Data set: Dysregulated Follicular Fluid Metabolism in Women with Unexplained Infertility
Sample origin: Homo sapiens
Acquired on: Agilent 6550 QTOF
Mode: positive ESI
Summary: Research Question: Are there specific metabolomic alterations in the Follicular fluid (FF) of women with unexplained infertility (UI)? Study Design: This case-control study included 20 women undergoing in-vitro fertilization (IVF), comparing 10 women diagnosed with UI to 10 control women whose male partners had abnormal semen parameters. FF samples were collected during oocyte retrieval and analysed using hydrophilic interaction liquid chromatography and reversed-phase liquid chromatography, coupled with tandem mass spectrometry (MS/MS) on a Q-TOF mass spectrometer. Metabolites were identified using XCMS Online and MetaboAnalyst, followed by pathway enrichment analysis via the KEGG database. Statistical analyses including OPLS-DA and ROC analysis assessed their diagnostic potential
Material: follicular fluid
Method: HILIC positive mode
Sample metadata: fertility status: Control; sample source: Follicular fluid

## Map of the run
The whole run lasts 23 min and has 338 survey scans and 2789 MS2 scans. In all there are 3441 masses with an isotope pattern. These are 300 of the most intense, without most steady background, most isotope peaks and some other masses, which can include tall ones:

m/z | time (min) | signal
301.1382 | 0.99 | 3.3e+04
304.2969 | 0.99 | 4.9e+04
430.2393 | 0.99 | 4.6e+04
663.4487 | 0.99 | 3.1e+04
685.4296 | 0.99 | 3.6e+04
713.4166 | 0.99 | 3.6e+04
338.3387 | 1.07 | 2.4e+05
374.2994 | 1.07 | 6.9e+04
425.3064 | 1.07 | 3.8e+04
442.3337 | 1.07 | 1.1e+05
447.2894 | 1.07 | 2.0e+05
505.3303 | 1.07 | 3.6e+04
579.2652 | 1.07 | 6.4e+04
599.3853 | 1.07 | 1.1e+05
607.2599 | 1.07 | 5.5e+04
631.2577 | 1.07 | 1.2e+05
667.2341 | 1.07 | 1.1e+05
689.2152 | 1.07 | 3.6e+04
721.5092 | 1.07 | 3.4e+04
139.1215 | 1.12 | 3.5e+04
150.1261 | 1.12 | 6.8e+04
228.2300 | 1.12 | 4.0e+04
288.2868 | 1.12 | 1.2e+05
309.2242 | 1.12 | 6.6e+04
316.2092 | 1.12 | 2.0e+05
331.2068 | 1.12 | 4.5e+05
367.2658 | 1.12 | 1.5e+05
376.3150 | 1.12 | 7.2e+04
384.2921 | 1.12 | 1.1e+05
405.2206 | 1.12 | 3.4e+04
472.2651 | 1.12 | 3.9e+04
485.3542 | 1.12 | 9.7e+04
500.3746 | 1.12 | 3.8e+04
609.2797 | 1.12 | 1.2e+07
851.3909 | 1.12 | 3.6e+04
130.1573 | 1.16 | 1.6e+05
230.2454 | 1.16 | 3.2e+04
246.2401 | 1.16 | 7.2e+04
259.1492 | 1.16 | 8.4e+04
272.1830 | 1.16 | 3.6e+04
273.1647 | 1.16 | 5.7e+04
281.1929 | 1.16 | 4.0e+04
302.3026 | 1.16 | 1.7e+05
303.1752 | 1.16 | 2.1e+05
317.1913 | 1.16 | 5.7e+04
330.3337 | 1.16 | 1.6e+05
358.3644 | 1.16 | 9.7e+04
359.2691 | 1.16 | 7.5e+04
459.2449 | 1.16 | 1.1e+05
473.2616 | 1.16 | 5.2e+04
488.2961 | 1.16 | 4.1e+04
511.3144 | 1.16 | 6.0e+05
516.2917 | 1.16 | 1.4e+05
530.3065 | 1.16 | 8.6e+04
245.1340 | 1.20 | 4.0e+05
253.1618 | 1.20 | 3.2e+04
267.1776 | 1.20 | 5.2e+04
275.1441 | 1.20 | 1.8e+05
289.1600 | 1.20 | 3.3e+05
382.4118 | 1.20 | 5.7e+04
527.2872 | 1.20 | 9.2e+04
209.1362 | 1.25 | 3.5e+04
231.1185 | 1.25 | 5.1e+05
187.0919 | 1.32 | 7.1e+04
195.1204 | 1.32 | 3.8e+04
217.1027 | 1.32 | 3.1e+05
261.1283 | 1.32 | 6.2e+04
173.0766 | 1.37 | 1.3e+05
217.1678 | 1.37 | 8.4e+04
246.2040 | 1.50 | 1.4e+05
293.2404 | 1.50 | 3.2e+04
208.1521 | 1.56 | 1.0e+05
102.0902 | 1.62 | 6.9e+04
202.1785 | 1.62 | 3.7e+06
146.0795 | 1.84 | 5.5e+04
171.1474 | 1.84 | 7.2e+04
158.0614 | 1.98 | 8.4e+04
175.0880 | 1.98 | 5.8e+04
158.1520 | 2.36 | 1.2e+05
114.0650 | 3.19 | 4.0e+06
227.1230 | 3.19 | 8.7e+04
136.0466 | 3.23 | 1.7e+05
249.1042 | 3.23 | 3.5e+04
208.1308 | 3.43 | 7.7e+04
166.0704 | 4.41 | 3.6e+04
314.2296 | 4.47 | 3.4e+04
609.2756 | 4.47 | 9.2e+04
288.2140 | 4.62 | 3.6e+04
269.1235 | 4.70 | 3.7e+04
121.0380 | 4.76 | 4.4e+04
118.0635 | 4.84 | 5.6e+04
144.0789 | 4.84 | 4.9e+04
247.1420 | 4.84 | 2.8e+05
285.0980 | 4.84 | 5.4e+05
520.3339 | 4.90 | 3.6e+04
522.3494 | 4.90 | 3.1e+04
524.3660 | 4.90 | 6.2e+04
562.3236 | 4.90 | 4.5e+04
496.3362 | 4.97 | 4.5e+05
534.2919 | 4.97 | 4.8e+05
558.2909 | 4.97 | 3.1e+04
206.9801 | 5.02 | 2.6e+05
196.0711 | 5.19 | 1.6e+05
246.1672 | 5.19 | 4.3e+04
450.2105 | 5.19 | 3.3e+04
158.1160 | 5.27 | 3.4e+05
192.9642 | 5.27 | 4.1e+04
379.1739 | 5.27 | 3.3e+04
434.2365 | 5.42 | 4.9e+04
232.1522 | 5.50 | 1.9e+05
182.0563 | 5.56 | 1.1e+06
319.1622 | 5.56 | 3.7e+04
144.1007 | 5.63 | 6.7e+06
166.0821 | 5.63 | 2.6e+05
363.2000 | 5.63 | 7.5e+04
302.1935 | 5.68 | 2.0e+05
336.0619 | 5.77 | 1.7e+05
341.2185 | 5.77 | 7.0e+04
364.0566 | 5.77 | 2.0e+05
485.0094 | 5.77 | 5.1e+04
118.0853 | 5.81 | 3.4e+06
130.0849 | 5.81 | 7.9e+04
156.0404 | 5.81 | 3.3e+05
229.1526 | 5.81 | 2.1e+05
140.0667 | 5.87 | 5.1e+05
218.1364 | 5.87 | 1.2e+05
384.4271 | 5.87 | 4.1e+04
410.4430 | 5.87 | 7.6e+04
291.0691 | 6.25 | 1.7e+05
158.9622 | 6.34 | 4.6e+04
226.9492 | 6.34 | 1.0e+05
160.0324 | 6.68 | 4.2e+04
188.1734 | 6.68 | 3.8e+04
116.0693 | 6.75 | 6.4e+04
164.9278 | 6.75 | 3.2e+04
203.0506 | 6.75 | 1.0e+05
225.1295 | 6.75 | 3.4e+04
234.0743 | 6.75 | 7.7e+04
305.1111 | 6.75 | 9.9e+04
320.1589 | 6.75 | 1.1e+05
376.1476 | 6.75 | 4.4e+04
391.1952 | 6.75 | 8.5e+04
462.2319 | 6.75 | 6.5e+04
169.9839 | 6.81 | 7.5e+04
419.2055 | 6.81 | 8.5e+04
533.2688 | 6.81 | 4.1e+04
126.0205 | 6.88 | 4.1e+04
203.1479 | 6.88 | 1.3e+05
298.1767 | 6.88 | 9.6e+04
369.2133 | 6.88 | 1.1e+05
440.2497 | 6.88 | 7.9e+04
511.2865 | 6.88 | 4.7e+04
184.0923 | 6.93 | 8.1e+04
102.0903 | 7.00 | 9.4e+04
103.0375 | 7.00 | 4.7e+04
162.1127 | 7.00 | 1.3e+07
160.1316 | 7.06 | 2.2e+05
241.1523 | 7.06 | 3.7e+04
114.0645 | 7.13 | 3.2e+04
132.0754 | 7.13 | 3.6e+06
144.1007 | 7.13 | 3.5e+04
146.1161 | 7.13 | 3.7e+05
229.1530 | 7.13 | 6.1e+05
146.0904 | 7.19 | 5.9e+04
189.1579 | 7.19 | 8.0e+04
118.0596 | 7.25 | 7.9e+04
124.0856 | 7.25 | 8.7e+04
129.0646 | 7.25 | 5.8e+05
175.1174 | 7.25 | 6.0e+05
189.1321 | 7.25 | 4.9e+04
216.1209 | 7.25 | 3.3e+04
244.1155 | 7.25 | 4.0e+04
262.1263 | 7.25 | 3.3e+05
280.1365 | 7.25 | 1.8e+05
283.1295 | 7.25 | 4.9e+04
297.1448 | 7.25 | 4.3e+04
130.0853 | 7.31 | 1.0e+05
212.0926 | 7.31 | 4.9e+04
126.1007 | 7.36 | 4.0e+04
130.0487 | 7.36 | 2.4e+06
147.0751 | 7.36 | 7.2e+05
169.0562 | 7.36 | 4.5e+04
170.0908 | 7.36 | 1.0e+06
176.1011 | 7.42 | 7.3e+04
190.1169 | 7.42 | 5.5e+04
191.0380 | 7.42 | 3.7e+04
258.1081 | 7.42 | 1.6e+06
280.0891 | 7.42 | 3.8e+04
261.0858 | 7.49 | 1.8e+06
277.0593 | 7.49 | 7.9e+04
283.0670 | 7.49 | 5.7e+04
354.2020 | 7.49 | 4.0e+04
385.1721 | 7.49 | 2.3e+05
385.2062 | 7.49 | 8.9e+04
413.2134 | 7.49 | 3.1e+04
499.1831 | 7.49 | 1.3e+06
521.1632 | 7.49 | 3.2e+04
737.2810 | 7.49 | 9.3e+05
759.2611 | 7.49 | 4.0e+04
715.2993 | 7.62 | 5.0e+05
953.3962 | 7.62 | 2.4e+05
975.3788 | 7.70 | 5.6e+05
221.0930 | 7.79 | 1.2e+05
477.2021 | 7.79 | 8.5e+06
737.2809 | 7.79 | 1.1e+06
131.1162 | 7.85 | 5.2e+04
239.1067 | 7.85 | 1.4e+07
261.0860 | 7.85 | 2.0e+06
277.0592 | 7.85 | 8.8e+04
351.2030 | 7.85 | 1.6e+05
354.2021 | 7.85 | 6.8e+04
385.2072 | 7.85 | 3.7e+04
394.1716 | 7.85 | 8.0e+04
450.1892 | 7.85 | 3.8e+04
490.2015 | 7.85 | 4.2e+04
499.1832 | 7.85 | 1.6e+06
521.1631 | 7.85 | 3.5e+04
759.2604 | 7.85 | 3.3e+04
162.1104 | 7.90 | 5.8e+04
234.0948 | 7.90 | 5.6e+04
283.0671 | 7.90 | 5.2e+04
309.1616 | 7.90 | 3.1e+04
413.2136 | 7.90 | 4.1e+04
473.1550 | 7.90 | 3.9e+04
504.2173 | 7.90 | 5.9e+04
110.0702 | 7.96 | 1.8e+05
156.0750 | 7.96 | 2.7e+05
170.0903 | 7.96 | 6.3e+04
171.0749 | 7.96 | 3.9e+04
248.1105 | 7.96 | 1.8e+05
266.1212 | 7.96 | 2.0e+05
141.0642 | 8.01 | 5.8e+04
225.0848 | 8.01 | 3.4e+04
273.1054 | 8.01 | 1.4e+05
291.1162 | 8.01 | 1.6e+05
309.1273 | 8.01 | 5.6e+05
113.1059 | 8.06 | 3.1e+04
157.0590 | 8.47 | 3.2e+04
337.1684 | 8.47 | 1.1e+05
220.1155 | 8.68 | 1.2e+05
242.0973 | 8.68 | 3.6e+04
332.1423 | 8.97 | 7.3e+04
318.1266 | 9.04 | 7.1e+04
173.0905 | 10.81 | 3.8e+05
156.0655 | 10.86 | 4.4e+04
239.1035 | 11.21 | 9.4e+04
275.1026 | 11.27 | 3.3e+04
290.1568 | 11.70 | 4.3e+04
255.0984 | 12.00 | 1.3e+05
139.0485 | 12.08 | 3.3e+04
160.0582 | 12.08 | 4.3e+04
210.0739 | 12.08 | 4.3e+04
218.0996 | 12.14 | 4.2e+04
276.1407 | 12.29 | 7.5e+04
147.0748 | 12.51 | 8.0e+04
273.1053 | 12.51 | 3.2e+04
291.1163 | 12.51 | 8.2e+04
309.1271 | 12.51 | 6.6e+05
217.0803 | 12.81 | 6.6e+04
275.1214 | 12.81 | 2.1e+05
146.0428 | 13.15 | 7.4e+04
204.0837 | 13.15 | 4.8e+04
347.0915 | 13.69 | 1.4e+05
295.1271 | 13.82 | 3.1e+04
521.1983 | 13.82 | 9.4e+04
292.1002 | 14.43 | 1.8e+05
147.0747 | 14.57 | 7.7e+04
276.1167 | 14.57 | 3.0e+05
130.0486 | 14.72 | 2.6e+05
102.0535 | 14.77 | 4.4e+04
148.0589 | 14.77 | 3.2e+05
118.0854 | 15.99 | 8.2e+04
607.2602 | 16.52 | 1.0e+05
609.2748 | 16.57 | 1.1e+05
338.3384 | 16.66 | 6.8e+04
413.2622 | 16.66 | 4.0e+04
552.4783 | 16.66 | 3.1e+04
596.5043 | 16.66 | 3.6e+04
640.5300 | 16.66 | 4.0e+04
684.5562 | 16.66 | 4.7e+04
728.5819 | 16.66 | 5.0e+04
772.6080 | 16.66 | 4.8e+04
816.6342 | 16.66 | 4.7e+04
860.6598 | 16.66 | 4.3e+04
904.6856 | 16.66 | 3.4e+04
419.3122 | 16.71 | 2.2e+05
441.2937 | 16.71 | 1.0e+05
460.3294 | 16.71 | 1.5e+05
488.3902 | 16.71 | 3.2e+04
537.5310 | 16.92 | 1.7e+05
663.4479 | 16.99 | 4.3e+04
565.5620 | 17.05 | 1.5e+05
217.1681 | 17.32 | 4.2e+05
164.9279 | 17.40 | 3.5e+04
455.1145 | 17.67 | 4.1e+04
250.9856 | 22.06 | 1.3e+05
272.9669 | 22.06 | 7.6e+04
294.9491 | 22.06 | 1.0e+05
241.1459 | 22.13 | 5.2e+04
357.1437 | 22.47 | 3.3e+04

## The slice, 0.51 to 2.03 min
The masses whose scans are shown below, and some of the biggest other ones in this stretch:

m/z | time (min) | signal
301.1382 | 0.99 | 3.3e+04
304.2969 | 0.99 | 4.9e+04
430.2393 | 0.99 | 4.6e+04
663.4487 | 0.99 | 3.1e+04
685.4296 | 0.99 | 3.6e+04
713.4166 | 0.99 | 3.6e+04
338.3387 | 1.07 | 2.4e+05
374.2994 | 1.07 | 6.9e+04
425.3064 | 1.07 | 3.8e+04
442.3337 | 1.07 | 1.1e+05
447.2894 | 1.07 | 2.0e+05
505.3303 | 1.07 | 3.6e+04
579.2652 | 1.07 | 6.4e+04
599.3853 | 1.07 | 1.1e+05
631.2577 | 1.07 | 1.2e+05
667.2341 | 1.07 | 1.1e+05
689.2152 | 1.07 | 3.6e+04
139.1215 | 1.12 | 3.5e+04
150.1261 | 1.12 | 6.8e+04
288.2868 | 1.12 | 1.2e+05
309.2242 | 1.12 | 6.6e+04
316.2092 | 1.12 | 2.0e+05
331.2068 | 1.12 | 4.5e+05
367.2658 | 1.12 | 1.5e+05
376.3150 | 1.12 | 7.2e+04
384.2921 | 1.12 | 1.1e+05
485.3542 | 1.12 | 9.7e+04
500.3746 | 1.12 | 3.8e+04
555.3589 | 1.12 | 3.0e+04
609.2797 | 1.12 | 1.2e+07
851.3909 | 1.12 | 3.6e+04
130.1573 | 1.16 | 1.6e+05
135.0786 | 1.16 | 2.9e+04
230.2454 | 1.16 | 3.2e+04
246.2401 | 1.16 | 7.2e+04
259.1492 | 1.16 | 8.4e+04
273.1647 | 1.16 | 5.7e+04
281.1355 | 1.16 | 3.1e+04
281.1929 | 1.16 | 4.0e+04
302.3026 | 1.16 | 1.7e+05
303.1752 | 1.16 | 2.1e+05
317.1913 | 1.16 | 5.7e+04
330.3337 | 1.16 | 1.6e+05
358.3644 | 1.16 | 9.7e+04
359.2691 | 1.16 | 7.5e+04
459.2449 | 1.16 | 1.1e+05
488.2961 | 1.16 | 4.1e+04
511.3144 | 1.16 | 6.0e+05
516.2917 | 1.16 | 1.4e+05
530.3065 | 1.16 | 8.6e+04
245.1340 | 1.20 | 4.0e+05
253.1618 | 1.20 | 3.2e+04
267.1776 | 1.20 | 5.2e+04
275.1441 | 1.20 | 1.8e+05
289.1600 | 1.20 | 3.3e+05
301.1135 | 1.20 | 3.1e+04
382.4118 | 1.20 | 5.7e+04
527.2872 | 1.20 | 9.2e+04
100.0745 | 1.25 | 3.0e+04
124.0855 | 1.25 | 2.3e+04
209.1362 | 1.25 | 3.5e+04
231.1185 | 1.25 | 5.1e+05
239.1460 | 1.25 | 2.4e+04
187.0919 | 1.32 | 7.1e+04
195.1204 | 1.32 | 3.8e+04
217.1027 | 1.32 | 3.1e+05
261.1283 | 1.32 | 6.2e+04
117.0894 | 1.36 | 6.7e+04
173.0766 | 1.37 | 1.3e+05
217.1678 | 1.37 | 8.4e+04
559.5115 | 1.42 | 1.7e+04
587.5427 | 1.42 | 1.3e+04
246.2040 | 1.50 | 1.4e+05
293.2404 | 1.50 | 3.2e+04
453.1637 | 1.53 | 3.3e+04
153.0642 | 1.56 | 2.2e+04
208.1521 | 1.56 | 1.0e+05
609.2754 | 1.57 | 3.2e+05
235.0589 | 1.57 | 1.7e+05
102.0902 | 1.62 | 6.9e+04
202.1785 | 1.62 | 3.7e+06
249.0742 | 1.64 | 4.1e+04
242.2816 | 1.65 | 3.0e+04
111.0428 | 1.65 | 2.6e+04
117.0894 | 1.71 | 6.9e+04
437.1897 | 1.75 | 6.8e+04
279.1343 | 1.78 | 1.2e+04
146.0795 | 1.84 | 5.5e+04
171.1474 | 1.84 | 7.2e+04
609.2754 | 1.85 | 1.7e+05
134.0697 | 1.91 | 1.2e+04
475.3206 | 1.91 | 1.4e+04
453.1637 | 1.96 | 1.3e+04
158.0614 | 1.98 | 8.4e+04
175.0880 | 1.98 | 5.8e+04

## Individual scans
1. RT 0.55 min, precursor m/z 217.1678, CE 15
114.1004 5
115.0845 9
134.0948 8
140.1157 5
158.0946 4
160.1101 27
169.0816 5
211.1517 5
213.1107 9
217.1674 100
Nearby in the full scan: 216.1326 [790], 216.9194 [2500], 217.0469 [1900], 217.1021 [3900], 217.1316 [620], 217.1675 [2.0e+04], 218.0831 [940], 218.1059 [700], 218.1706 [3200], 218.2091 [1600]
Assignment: Precursor loses C3H9N to 158.0946. Low-mass fragments fit 160.1101 C11H14N+, 158.0946 C11H12N+, 134.0948 C9H12N+.

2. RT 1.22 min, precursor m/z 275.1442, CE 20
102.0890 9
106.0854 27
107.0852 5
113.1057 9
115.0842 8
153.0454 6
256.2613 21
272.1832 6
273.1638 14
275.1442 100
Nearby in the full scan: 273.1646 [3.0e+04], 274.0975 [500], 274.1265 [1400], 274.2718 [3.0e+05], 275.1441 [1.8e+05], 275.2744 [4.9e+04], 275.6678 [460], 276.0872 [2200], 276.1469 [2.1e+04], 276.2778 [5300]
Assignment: Low-mass fragments fit 107.0852 C8H11+, 106.0854 C4H12NO2+.

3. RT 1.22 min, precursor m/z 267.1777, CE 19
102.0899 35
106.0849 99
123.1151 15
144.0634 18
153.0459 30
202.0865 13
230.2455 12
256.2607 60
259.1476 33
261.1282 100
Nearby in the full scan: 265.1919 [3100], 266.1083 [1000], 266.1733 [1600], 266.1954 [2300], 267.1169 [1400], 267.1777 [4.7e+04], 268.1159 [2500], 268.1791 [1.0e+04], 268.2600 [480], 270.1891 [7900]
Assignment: Low-mass fragments fit 123.1151 C9H15+, 106.0849 C4H12NO2+.

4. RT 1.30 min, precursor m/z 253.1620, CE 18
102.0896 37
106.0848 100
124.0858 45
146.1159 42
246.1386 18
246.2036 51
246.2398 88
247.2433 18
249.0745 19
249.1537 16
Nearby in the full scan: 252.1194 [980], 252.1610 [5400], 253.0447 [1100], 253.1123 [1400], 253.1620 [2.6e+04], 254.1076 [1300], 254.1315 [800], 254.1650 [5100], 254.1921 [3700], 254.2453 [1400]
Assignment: Low-mass fragments fit 106.0848 C4H12NO2+.

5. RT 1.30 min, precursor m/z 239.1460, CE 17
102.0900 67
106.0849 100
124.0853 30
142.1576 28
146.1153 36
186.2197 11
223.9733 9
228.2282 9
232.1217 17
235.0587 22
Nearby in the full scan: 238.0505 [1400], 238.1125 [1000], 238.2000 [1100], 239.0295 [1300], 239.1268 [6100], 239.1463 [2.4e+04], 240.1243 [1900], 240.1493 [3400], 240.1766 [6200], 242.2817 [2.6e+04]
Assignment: Low-mass fragments fit 106.0849 C4H12NO2+.

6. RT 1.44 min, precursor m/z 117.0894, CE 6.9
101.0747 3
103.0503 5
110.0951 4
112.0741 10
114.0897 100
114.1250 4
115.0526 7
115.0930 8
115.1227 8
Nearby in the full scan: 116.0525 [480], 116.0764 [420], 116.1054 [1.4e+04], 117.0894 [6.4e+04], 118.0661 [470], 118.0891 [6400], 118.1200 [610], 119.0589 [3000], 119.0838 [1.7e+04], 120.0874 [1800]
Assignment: No annotation.

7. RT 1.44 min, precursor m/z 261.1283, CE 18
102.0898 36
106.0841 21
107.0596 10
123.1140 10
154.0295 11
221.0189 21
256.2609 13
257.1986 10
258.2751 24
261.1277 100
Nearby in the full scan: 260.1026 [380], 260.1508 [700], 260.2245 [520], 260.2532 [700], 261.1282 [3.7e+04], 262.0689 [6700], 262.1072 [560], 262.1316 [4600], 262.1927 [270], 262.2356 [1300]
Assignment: No confident match or formula.

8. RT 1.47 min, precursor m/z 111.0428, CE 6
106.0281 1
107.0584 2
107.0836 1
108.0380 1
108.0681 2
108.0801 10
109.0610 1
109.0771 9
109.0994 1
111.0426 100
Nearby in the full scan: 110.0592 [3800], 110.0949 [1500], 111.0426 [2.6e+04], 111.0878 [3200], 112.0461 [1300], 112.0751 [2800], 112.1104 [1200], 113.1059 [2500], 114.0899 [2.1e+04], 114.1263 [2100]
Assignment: No confident match or formula.

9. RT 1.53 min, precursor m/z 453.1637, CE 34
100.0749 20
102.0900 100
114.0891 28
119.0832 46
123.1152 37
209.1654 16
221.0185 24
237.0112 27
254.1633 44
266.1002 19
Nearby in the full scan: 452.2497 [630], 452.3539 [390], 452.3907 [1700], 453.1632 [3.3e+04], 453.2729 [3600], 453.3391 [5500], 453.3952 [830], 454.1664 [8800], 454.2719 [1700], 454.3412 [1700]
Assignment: Tentative composition C24H30KO6+. Another ion of the same compound would help confirm this.

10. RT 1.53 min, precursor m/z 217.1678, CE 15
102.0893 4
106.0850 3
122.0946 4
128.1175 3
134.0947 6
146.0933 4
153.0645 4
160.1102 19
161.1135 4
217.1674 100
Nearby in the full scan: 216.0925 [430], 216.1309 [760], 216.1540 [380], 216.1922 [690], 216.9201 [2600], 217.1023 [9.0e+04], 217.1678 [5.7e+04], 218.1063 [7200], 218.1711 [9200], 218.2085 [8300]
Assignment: Tentative composition C14H21N2+. A better scan would help confirm this. The spectrum may be mixed.

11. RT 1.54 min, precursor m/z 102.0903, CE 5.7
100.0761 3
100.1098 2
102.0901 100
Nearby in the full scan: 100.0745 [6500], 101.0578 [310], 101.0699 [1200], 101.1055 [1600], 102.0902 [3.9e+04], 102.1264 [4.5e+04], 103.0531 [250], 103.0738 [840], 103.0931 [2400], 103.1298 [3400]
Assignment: Composition C5H12NO+; not identified further. A better scan would help confirm this. The spectrum may be mixed.

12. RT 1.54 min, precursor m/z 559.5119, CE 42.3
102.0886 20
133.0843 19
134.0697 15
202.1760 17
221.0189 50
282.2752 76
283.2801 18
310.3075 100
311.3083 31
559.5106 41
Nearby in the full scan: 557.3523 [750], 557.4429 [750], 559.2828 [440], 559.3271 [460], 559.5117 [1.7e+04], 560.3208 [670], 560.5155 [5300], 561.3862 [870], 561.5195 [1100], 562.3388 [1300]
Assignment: Tentatively N-[2-(hexadecanoylamino)ethyl]hexadecanamide, CCCCCCCCCCCCCCCC(=O)NCCNC(=O)CCCCCCCCCCCCCCC or a related isomer (C34H68N2O2, [M+Na]+). Likely class: Fatty Acyls. Another ion of the same compound would help confirm this.
Fragment ions: 559.5106: C34H68N2NaO2+ precursor; 310.3075: C20H40NO+; 282.2752: C18H36NO+

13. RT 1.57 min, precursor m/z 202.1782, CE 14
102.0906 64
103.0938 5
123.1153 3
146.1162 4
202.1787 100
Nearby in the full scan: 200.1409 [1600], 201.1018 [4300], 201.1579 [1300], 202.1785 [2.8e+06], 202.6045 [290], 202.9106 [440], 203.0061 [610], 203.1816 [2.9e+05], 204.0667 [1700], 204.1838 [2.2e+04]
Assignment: Composition C11H24NO2+; not identified further. Likely class: Piperidines.
Fragment ions: 202.1787: C11H24NO2+ precursor; 146.1162: C7H16NO2+ (C4H8 lost); 123.1153: C9H15+; 102.0906: C5H12NO+ (C6H12O lost)

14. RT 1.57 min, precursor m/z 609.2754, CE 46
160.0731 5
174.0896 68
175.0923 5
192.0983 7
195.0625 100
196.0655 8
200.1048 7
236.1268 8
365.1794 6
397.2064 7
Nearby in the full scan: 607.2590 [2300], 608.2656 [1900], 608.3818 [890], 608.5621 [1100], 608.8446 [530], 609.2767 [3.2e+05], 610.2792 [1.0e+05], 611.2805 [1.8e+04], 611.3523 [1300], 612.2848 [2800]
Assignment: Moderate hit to Reserpine, c1(C(=O)OC2CC3CN4CCc5c([nH]c6cc(OC)ccc56)C4CC3C(C(=O)OC)C2OC)cc(OC)c(OC)c(OC)c1; C33H40N2O9 as [M+H]+. The formula is firmer than the structure.
Fragment ions: 236.1268: C13H18NO3+; 200.1048: C13H14NO+; 195.0625: C10H11O4+; 174.0896: C11H12NO+

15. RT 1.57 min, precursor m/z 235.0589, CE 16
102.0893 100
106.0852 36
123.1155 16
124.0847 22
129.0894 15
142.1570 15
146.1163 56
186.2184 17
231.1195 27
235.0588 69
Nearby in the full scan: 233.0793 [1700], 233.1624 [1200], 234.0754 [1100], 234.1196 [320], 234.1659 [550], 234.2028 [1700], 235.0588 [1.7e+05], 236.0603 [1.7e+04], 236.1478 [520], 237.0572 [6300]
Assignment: Low-mass fragments fit 106.0852 C4H12NO2+.

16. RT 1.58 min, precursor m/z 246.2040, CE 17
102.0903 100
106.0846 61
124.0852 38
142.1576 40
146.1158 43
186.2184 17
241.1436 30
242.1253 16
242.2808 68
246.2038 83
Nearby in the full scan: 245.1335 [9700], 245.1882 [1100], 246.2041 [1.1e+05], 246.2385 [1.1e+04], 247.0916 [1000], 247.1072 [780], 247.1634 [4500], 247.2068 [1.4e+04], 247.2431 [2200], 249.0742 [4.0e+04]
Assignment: Likely formula C13H27NO3 ([M+H]+, ion C13H28NO3+). A better scan would help confirm this.
Fragment ions: 246.2038: C13H28NO3+ precursor; 146.1158: C7H16NO2+ (C6H12O lost); 142.1576: C9H20N+ (C4H8O3 lost); 106.0846: C4H12NO2+ (C9H16O lost); 102.0903: C5H12NO+ (C8H16O2 lost)
Chance of each structure for C13H27NO3 [M+H]+: CC1(C)CC(O)CC(C)(C)N1CCOCCO (in silico) 0.16; CC1(C)CC(OCCO)CC(C)(C)N1CCO 0.04; CC(C)(O)CON1C(C)(C)CC(O)CC1(C)C 0.03; not listed 0.77

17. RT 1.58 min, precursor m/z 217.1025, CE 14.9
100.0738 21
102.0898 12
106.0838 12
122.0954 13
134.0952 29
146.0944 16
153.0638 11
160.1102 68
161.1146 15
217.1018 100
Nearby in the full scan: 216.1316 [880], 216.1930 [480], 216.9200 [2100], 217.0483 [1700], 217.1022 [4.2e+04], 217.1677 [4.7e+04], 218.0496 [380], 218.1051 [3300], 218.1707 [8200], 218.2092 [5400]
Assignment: Unassigned. The spectrum may be mixed.

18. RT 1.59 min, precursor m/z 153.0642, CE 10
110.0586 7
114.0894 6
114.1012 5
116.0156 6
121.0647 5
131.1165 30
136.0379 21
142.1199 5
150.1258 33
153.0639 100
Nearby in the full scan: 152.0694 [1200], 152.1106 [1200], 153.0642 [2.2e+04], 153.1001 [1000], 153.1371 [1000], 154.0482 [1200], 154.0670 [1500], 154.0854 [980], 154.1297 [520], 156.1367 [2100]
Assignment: Tentative composition C7H9N2O2+.

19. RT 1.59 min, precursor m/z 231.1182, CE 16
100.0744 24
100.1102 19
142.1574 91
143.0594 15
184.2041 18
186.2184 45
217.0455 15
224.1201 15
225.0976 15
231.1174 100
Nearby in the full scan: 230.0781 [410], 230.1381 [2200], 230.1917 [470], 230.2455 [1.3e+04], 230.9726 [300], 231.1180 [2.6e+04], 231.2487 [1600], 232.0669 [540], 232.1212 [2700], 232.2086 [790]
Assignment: Not annotated.

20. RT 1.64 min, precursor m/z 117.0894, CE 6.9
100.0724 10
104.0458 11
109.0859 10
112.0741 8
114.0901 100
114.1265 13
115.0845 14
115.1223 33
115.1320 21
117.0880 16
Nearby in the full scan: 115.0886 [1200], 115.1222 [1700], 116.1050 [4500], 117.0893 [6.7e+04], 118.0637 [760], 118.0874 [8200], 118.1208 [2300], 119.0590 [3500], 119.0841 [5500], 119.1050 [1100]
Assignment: No annotation.

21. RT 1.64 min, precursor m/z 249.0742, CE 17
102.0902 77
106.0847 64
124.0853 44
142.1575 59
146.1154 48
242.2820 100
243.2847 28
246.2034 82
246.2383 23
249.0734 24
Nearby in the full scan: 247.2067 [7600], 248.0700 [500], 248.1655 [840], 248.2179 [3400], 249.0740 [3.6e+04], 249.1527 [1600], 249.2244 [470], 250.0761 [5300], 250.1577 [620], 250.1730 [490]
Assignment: Low-mass fragments fit 124.0853 C6H10N3+, 106.0847 C4H12NO2+.

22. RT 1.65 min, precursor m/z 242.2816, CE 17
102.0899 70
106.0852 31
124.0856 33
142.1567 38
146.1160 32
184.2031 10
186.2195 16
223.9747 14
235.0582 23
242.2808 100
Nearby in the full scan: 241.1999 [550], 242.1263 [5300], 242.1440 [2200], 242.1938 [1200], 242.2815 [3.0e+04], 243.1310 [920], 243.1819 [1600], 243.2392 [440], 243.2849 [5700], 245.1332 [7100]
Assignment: Tentative composition C16H36N+. A better scan would help confirm this. Much of the strong signal is not assigned to this ion.

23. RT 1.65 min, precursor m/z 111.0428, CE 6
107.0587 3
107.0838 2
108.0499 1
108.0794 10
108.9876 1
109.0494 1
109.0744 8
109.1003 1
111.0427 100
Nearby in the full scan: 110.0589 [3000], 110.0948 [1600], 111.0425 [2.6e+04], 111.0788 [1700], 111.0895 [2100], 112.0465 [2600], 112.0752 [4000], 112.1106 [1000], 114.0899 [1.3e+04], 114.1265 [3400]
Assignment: Not annotated.

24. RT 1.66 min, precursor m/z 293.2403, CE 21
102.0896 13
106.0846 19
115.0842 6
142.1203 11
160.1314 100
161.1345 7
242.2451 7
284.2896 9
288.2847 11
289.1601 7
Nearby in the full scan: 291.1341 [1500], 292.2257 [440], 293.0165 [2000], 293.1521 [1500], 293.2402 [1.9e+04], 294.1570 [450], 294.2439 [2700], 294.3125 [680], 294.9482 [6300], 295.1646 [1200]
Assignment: [M+H]+ of C14H32N2O4, probably Edetol, CC(O)CN(CCN(CC(C)O)CC(C)O)CC(C)O.
Fragment ions: 160.1314: C8H18NO2+ (piece *CCN(CC(C)O)CC(C)O); 106.0846: C4H12NO2+ (C10H21NO2 lost); 102.0896: C5H12NO+ (C9H21NO3 lost)
Chance of each structure for C14H32N2O4 [M+H]+: Edetol, CC(O)CN(CCN(CC(C)O)CC(C)O)CC(C)O 0.71; not listed 0.29

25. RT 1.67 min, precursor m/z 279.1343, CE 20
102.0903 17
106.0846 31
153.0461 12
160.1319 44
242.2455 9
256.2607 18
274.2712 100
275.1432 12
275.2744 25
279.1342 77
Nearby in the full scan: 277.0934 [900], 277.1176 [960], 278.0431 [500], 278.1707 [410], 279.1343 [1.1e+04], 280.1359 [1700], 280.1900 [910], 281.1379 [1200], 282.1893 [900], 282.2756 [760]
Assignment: Low-mass fragments fit 106.0846 C4H12NO2+.

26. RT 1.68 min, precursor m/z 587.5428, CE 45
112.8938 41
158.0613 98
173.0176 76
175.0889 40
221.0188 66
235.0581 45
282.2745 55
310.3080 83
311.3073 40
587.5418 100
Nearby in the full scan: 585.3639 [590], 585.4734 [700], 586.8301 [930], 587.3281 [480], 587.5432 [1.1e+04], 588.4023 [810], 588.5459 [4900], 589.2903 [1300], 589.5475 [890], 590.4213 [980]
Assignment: Tentative composition C36H72N2NaO2+. Another ion of the same compound would help confirm this.

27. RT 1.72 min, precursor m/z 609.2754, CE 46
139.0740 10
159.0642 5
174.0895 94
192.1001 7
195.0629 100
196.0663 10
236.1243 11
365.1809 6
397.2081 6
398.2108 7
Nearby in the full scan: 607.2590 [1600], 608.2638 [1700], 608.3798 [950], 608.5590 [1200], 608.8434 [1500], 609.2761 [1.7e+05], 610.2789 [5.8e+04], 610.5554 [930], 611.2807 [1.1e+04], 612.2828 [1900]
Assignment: Level 3: C33H40N2O9 | [M+H]+ | Reserpine or isomer | C1(C(=O)OC)C2CC3c4[nH]c5cc(OC)ccc5c4CCN3CC2CC(OC(=O)c2cc(OC)c(OC)c(OC)c2)C1OC. Compound class: Yohimbine alkaloids.
Fragment ions: 397.2081: C23H29N2O4+; 195.0629: C10H11O4+; 192.1001: C11H14NO2+; 174.0895: C11H12NO+; 159.0642: C7H11O4+; 139.0740: C8H11O2+

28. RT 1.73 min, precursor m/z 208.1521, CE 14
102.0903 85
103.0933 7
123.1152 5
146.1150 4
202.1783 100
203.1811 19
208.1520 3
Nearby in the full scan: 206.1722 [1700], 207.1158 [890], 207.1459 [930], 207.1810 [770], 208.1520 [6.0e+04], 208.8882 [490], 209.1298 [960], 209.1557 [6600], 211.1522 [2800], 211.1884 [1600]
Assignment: Tentative composition C9H22NO4+. A better scan would help confirm this. Much of the strong signal is not assigned to this ion.

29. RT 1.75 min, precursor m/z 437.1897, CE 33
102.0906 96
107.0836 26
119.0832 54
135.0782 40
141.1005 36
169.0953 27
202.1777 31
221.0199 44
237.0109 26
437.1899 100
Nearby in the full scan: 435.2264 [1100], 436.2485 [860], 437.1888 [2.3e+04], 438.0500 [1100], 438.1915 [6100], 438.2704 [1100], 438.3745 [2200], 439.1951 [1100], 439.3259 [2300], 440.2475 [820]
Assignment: Composition C24H30NaO6+; not identified further. Another ion of the same compound would help confirm this. Much of the strong signal is not assigned to this ion.

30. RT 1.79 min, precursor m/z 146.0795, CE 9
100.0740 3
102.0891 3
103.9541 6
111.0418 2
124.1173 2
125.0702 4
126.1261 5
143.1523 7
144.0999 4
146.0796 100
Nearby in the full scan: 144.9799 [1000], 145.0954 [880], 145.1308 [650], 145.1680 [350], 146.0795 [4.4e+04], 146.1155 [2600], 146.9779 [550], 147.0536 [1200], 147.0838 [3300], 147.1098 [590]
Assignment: Composition C6H12NO3+; not identified further. A better scan would help confirm this.

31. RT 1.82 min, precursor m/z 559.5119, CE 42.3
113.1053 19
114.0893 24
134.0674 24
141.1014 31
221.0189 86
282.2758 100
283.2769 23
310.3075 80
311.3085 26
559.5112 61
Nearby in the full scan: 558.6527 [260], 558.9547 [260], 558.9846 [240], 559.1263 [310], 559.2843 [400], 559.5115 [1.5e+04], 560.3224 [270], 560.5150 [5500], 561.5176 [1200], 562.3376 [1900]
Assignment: Composition C34H68N2NaO2+; not identified further. Another ion of the same compound would help confirm this.

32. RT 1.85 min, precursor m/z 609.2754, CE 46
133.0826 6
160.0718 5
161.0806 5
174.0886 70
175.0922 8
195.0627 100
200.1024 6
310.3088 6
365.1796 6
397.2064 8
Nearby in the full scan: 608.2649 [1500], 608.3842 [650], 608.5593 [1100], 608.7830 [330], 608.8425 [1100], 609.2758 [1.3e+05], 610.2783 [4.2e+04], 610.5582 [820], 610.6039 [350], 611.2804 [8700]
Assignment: [M+H]+ of C33H40N2O9: Reserpine, COC(=O)C1C2CC3c4[nH]c5cc(OC)ccc5c4CCN3CC2CC(OC(=O)c2cc(OC)c(OC)c(OC)c2)C1OC, or an isomer much like it. Likely class: Corynanthean-type alkaloids.
Fragment ions: 195.0627: C10H11O4+
Chance of each structure for C33H40N2O9 [M+H]+: Reserpine, COC(=O)C1C2CC3c4[nH]c5cc(OC)ccc5c4CCN3CC2CC(OC(=O)c2cc(OC)c(OC)c(OC)c2)C1OC 0.45; Methoserpidine, COC(=O)C1C2CC3c4[nH]c5ccc(OC)cc5c4CCN3CC2CC(OC(=O)c2cc(OC)c(OC)c(OC)c2)C1OC 0.09; not listed 0.46

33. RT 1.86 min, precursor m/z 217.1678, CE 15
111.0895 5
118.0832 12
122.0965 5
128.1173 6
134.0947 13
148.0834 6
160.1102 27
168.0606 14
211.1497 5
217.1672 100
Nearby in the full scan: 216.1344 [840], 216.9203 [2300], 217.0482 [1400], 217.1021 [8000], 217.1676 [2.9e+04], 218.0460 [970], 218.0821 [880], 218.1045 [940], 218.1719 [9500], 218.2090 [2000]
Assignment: Low-mass fragments fit 160.1102 C11H14N+, 134.0947 C9H12N+.

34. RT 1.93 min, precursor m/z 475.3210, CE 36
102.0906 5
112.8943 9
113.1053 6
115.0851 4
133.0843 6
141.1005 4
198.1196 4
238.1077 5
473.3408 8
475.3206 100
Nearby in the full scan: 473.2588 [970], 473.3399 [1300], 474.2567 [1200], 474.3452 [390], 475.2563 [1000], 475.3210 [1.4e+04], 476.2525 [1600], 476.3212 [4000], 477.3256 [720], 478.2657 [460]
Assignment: Low-mass fragments fit 115.0851 C5H11N2O+.

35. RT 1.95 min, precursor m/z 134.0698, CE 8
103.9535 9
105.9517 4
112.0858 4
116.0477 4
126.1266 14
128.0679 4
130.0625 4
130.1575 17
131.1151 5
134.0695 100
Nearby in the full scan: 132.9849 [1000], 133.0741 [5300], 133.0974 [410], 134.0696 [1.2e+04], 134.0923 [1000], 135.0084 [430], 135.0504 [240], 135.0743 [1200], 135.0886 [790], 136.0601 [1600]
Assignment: Not annotated.

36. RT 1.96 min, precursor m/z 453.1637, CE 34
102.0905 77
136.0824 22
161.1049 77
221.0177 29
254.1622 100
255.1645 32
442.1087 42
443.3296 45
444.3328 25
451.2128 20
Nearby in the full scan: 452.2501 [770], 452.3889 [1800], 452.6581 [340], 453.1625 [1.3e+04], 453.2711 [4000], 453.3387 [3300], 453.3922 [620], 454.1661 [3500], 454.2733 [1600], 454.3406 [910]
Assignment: Unassigned.

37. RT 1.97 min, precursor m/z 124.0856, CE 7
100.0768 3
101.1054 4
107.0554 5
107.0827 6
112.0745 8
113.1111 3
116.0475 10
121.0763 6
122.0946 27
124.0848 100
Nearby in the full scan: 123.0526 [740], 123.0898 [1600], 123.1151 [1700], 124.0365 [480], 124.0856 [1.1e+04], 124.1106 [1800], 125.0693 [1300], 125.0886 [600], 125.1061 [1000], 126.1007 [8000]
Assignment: Unknown.

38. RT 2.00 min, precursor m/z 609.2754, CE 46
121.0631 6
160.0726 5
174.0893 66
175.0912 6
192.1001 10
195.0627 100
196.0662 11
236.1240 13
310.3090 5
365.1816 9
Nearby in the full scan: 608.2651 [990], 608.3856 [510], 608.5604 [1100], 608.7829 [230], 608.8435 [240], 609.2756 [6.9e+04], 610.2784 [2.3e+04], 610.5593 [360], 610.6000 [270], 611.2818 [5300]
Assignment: C33H40N2O9, [M+H]+: Reserpine or an isomer (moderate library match). COC(=O)C1C2CC3c4[nH]c5cc(OC)ccc5c4CCN3CC2CC(OC(=O)c2cc(OC)c(OC)c(OC)c2)C1OC. Compound class: Alkaloids and derivatives / Yohimbine alkaloids.
Fragment ions: 365.1816: C22H25N2O3+; 195.0627: C10H11O4+; 192.1001: C11H14NO2+; 174.0893: C11H12NO+

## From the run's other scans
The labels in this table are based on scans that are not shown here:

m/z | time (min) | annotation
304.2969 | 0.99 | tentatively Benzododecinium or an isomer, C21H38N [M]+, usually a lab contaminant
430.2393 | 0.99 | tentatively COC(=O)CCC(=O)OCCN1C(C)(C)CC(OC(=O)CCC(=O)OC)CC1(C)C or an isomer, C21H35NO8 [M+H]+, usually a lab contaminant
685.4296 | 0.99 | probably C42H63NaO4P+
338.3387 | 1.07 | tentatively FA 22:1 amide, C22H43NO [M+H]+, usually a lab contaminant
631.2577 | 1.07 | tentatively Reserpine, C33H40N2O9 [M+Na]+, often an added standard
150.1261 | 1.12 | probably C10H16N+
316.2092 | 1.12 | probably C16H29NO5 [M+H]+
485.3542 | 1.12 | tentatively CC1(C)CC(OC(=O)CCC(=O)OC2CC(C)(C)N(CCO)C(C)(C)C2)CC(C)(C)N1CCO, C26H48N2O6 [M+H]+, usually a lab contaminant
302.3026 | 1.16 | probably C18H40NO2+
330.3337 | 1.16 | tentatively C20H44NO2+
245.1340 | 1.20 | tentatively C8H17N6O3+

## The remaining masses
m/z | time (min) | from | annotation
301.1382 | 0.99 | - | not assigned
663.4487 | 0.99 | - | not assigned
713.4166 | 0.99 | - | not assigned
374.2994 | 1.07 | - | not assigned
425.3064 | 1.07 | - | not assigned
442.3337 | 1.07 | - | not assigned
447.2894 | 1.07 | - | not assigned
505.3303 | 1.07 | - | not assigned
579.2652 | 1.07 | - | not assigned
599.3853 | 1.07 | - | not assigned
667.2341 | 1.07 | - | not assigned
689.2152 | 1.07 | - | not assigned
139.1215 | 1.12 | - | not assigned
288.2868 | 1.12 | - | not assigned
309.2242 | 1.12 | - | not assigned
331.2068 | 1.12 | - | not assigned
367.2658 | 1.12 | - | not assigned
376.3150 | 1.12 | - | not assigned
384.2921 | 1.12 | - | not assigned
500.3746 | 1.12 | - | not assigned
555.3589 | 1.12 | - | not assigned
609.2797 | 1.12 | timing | probably [M+H]+ of the molecule that gives 631.2577 (tentatively Reserpine), often an added standard
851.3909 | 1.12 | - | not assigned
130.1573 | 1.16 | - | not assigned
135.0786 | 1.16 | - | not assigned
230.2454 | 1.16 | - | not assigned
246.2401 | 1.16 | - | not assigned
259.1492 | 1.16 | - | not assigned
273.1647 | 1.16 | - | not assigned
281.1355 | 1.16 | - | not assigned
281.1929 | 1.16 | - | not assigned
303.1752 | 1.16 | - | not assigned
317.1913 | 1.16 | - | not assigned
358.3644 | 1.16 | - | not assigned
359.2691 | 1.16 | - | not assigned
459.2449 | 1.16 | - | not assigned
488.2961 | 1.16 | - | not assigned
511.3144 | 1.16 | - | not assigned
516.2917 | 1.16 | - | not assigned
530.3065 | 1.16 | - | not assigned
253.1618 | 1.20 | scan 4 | not assigned
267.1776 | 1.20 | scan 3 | not assigned
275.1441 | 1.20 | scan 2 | not assigned
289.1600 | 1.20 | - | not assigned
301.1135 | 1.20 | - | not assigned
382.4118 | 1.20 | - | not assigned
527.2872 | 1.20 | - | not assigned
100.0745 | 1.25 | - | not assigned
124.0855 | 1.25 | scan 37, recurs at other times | not assigned (perhaps background, or a peak's tail)
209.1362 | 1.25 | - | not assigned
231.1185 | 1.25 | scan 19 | not assigned
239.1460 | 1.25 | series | likely a PEG-type polymer or detergent, one of a series 44.026 Da apart in neutral mass
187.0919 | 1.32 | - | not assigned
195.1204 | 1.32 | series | likely a PEG-type polymer or detergent, one of a series 44.026 Da apart in neutral mass
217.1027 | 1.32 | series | likely a PEG-type polymer or detergent, one of a series 44.026 Da apart in neutral mass
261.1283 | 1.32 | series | likely a PEG-type polymer or detergent, one of a series 44.026 Da apart in neutral mass
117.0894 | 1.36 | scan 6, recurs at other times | not assigned (perhaps background, or a peak's tail)
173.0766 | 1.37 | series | likely a PEG-type polymer or detergent, one of a series 44.026 Da apart in neutral mass
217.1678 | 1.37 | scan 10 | tentatively C14H21N2+ (the spectrum may be mixed)
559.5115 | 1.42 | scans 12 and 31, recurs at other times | tentatively N-[2-(hexadecanoylamino)ethyl]hexadecanamide or an isomer, C34H68N2O2 [M+Na]+, usually a lab contaminant (perhaps background, or a peak's tail)
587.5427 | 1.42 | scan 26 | tentatively C36H72N2NaO2+
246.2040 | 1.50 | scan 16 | probably C13H27NO3 [M+H]+
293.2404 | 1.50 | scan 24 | likely Edetol, C14H32N2O4 [M+H]+, usually a lab contaminant
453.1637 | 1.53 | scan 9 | tentatively C24H30KO6+
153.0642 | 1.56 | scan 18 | tentatively C7H9N2O2+
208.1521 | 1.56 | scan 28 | tentatively C9H22NO4+ (the spectrum may be mixed)
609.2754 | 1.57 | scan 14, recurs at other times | tentatively Reserpine or an isomer, C33H40N2O9 [M+H]+, often an added standard (perhaps background, or a peak's tail)
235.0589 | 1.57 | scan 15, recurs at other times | not assigned (perhaps background, or a peak's tail)
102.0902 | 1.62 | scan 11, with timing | C5H12NO+, probably an in-source fragment of the molecule that gives 202.1785 (C11H24NO2+)
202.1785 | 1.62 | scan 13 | C11H24NO2+
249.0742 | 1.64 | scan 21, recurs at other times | not assigned (perhaps background, or a peak's tail)
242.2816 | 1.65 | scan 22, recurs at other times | tentatively C16H36N+ (the spectrum may be mixed) (perhaps background, or a peak's tail)
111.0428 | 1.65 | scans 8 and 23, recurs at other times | not assigned (perhaps background, or a peak's tail)
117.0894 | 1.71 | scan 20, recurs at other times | not assigned (perhaps background, or a peak's tail)
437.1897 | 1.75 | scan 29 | probably C24H30NaO6+ (the spectrum may be mixed)
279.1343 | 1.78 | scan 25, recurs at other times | not assigned (perhaps background, or a peak's tail)
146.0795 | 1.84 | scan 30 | probably C6H12NO3+
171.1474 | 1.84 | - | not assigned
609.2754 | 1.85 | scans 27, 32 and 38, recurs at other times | Reserpine or an isomer, C33H40N2O9 [M+H]+, often an added standard (perhaps background, or a peak's tail)
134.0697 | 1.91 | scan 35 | not assigned
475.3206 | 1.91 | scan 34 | not assigned
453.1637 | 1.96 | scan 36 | not assigned
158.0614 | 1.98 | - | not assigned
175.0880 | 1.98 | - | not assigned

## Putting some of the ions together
- At 1.07 min, 2 masses probably come from one molecule, tentatively Reserpine (C33H40N2O9), often an added standard: 631.2577 [M+Na]+ and 609.2797 [M+H]+.